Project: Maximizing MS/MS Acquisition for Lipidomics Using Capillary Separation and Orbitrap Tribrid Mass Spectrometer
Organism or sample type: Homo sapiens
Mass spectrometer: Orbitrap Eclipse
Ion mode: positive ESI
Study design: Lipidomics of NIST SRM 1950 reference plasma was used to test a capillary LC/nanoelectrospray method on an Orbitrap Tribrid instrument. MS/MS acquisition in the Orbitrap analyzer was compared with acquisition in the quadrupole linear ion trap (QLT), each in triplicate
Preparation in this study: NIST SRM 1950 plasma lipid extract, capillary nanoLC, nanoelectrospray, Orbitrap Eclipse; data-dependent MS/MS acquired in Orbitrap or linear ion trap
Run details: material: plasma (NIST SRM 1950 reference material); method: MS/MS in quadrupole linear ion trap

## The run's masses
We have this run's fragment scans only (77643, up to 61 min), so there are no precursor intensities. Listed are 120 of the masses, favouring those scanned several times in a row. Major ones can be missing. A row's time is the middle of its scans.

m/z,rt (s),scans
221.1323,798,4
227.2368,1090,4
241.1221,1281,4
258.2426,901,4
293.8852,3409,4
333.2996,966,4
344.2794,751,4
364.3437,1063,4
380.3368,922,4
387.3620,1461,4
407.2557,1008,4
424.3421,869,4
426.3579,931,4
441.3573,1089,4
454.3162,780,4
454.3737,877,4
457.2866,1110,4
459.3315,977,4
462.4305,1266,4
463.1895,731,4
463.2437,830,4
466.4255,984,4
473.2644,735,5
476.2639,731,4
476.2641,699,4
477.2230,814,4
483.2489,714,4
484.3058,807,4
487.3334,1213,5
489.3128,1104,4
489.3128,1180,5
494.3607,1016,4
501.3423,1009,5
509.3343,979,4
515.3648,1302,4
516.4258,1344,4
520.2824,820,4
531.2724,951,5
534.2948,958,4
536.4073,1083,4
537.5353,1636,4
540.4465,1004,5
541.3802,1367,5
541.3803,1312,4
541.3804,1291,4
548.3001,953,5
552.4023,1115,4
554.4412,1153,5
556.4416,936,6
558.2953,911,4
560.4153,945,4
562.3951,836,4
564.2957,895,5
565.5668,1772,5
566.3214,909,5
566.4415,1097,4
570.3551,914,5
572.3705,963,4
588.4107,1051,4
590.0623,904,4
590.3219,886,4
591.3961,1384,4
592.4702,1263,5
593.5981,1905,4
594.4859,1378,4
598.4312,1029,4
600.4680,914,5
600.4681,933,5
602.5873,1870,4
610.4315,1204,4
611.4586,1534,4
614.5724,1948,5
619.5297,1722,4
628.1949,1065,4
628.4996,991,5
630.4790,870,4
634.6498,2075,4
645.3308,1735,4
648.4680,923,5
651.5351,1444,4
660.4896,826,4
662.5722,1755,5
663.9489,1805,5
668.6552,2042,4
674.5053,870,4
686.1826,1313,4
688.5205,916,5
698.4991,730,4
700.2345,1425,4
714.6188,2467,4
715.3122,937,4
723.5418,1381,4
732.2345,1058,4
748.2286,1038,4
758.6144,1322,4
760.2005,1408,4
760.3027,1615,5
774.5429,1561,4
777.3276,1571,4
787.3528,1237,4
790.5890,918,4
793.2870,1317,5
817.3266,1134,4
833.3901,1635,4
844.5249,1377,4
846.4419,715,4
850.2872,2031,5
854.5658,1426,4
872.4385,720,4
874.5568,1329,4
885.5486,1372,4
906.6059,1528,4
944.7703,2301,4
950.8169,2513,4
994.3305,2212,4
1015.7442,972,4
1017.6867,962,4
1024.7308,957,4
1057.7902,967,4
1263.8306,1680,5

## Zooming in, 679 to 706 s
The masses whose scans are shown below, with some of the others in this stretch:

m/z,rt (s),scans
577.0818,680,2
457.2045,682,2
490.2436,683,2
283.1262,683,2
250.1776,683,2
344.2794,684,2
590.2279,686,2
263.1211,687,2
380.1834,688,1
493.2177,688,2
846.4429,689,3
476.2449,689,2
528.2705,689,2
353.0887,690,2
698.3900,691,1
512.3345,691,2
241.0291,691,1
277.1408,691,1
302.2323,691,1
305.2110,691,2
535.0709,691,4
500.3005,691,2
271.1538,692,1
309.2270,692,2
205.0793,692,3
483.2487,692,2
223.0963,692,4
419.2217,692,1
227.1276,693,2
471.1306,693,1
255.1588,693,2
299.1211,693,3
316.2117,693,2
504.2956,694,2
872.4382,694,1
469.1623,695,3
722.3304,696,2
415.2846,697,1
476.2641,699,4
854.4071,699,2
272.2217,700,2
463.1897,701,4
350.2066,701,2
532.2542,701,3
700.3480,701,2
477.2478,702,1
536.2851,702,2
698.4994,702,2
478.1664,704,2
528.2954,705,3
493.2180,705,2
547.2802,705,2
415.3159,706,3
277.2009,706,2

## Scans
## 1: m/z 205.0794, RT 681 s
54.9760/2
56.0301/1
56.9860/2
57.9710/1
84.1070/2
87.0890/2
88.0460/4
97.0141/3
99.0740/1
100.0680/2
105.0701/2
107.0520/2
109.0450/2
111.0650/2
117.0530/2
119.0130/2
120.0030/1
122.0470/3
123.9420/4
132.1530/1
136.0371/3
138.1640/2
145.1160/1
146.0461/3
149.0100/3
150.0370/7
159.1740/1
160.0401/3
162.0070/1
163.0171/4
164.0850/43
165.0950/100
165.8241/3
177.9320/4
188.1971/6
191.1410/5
Tentative composition C11H13N2S+. This scan alone may not settle the call. Much of the strong signal is not assigned to this ion.

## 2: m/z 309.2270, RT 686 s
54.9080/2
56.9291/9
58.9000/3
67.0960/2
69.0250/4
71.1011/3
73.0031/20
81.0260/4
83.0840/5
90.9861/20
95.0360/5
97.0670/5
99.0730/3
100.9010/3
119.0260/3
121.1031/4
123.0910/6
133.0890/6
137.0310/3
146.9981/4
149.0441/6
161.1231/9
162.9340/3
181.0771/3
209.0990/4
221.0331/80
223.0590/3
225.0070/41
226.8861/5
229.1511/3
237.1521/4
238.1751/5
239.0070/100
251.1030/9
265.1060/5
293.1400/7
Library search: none. No confident formula.

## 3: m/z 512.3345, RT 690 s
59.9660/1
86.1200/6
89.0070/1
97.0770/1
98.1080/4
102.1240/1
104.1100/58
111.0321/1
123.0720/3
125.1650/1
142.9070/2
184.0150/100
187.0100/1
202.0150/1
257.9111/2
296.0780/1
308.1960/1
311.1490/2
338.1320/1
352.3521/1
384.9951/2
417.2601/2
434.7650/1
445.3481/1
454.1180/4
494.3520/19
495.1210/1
Tentative composition C24H51NO8P+.
Annotated peaks:
184.0150 = C7H7NO3P+

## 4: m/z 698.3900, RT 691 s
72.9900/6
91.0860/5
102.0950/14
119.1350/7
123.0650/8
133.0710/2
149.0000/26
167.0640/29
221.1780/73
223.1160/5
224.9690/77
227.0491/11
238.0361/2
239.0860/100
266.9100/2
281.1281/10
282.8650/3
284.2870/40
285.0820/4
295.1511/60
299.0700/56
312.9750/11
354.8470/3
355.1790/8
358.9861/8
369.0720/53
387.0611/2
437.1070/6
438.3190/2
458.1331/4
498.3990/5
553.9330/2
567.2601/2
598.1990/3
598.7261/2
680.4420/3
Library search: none. No confident formula.

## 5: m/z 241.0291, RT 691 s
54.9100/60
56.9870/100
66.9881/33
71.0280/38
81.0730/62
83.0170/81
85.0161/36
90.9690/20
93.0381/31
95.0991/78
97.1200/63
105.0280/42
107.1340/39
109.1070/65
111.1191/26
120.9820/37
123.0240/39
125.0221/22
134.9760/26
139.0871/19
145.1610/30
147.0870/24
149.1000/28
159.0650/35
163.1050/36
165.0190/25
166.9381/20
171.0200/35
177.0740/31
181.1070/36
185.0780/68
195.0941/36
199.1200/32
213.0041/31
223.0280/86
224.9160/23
Tentative composition C12H10NaO2S+. This ion alone may not settle the call. Much of the strong signal is not assigned to this ion.

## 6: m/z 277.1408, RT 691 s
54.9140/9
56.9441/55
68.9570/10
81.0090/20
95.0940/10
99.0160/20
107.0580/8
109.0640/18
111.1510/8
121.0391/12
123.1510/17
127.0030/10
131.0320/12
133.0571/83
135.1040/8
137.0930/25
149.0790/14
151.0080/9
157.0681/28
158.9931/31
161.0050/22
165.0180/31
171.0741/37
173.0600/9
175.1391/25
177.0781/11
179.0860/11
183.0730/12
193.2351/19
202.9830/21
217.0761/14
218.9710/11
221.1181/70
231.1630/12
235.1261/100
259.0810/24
Tentative composition C14H22NaO4+. This ion alone may not settle the call. Much of the strong signal is not assigned to this ion.

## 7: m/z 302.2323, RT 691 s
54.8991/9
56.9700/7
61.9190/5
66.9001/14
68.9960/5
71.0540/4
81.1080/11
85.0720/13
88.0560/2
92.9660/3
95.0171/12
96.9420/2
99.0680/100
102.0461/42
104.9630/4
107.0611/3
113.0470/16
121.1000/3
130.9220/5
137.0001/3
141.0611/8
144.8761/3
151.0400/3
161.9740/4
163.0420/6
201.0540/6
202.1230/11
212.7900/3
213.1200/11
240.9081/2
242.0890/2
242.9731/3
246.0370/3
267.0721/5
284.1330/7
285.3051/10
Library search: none. Candidate ion formulas, none certain: C16H32NO4+ 0.09.

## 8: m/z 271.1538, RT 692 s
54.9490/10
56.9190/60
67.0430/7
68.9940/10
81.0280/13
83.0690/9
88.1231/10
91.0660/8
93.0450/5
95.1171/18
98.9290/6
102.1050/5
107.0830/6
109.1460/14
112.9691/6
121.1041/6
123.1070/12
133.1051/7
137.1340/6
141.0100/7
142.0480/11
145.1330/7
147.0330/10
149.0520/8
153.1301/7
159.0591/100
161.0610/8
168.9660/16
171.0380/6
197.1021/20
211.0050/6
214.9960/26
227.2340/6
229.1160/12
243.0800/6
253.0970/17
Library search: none. No confident formula.

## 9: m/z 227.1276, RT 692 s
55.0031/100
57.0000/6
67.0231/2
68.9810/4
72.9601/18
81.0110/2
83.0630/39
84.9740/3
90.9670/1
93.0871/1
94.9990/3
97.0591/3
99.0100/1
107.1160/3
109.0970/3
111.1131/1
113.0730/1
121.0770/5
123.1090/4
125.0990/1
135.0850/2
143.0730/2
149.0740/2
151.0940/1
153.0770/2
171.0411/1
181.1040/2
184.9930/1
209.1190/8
The ion is C12H19O4+. This scan alone may not settle the call. Much of the strong signal is not assigned to this ion.

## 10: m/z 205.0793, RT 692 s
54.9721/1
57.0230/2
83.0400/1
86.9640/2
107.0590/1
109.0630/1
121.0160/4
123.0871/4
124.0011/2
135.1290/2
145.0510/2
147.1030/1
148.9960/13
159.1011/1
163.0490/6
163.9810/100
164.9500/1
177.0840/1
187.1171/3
Tentative composition C11H13N2S+. This scan alone may not settle the call. Much of the strong signal is not assigned to this ion.

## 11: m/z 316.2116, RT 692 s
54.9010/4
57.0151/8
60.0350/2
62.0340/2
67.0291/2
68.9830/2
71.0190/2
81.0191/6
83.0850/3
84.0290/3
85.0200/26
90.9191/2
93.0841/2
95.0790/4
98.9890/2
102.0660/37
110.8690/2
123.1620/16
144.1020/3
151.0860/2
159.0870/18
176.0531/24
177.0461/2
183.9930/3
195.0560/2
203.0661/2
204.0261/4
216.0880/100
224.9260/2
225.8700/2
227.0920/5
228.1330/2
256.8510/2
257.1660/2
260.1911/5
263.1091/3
Tentative composition C16H30NO5+. This scan alone may not settle the call.

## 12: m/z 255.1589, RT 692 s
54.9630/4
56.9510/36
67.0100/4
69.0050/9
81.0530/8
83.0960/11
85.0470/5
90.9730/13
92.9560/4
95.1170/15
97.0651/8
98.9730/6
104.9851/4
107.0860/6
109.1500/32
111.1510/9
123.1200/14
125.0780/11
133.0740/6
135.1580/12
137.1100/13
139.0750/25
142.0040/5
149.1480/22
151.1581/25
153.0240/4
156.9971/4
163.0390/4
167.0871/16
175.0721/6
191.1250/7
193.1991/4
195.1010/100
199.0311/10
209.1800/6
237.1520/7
Tentative composition C14H23O4+. Much of the strong signal is not assigned to this ion.

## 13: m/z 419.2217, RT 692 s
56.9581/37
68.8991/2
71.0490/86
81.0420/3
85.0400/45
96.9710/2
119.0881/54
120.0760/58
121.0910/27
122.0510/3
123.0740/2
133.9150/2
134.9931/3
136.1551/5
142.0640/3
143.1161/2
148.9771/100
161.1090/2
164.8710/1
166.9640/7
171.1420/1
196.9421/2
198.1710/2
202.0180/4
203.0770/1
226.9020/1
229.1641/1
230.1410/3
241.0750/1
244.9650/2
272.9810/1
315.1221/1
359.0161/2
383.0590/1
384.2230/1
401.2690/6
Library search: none. No confident formula.

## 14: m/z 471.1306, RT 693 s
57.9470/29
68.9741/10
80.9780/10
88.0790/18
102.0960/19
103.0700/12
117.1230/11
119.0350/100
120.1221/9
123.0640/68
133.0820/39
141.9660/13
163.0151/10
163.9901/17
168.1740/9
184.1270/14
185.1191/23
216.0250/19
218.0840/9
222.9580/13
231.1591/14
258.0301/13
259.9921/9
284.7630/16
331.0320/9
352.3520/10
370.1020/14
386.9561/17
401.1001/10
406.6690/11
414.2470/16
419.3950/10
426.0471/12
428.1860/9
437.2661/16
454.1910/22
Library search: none. No confident formula.

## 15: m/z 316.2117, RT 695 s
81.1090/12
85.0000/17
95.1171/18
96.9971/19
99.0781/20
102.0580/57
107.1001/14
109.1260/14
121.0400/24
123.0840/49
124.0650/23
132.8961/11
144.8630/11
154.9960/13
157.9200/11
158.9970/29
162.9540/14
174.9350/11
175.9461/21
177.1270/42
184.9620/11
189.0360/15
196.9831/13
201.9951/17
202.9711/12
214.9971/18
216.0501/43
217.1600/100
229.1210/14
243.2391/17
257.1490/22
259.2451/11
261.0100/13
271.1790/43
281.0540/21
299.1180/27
The ion is C16H30NO5+. This scan alone may not settle the call. Much of the strong signal is not assigned to this ion.

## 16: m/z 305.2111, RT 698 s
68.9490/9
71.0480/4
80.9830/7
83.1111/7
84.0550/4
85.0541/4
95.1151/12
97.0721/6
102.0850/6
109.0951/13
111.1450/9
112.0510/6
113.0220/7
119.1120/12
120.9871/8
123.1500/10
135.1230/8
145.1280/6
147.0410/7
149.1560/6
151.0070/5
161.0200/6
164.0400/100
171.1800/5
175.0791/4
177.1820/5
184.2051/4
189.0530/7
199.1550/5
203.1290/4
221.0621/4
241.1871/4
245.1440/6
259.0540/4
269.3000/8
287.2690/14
Tentative composition C19H29O3+. This scan alone may not settle the call. Much of the strong signal is not assigned to this ion.

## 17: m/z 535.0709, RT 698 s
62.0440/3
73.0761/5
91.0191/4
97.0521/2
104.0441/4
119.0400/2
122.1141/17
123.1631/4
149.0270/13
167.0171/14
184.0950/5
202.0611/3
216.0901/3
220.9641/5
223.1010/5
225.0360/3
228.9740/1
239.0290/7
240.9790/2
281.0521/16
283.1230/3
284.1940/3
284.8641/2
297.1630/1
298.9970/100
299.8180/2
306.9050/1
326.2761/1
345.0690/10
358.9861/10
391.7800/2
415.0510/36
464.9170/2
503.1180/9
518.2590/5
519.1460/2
Tentative composition C21H15N10O4S2+.

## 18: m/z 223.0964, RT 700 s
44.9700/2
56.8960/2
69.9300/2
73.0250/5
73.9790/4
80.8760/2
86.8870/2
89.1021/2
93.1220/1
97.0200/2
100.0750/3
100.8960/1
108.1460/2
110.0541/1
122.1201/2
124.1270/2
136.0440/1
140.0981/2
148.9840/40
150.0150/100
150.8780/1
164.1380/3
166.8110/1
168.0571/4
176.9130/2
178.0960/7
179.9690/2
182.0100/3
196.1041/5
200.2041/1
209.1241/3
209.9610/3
Tentative composition C12H15O4+. Much of the strong signal is not assigned to this ion.

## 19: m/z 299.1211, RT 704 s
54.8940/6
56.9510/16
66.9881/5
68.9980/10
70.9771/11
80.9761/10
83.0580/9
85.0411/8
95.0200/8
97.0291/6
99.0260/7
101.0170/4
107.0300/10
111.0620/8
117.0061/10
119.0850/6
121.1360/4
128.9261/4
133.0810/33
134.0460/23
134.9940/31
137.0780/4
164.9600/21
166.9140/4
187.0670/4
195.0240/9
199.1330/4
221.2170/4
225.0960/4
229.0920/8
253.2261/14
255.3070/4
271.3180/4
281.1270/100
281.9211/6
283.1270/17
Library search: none. No confident formula.

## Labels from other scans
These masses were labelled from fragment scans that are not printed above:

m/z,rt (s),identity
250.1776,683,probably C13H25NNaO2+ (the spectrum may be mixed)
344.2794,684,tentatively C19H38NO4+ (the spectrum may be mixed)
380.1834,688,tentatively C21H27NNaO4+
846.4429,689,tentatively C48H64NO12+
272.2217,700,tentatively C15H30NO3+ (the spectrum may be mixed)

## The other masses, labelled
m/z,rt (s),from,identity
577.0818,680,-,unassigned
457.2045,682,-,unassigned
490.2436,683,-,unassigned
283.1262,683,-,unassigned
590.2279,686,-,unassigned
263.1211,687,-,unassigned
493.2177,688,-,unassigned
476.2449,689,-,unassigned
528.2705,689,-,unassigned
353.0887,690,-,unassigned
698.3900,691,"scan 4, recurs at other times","unassigned (perhaps background, or a peak's tail)"
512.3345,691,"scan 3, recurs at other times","tentatively C24H51NO8P+ (perhaps background, or a peak's tail)"
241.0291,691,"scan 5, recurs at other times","tentatively C12H10NaO2S+ (the spectrum may be mixed) (perhaps background, or a peak's tail)"
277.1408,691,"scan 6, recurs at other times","tentatively C14H22NaO4+ (the spectrum may be mixed) (perhaps background, or a peak's tail)"
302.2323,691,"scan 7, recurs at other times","unassigned (perhaps background, or a peak's tail)"
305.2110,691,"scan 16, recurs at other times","tentatively C19H29O3+ (the spectrum may be mixed) (perhaps background, or a peak's tail)"
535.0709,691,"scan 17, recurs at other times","tentatively C21H15N10O4S2+ (perhaps background, or a peak's tail)"
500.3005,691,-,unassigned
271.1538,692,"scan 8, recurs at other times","unassigned (perhaps background, or a peak's tail)"
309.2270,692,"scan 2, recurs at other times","unassigned (perhaps background, or a peak's tail)"
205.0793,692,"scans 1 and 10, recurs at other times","tentatively C11H13N2S+ (the spectrum may be mixed) (perhaps background, or a peak's tail)"
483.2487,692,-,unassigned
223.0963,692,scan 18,tentatively C12H15O4+ (the spectrum may be mixed)
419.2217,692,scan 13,unassigned
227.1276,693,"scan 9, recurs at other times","probably C12H19O4+ (the spectrum may be mixed) (perhaps background, or a peak's tail)"
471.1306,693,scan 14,unassigned
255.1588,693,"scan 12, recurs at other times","tentatively C14H23O4+ (the spectrum may be mixed) (perhaps background, or a peak's tail)"
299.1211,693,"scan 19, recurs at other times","unassigned (perhaps background, or a peak's tail)"
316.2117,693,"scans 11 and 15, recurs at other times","tentatively C16H30NO5+ (perhaps background, or a peak's tail)"
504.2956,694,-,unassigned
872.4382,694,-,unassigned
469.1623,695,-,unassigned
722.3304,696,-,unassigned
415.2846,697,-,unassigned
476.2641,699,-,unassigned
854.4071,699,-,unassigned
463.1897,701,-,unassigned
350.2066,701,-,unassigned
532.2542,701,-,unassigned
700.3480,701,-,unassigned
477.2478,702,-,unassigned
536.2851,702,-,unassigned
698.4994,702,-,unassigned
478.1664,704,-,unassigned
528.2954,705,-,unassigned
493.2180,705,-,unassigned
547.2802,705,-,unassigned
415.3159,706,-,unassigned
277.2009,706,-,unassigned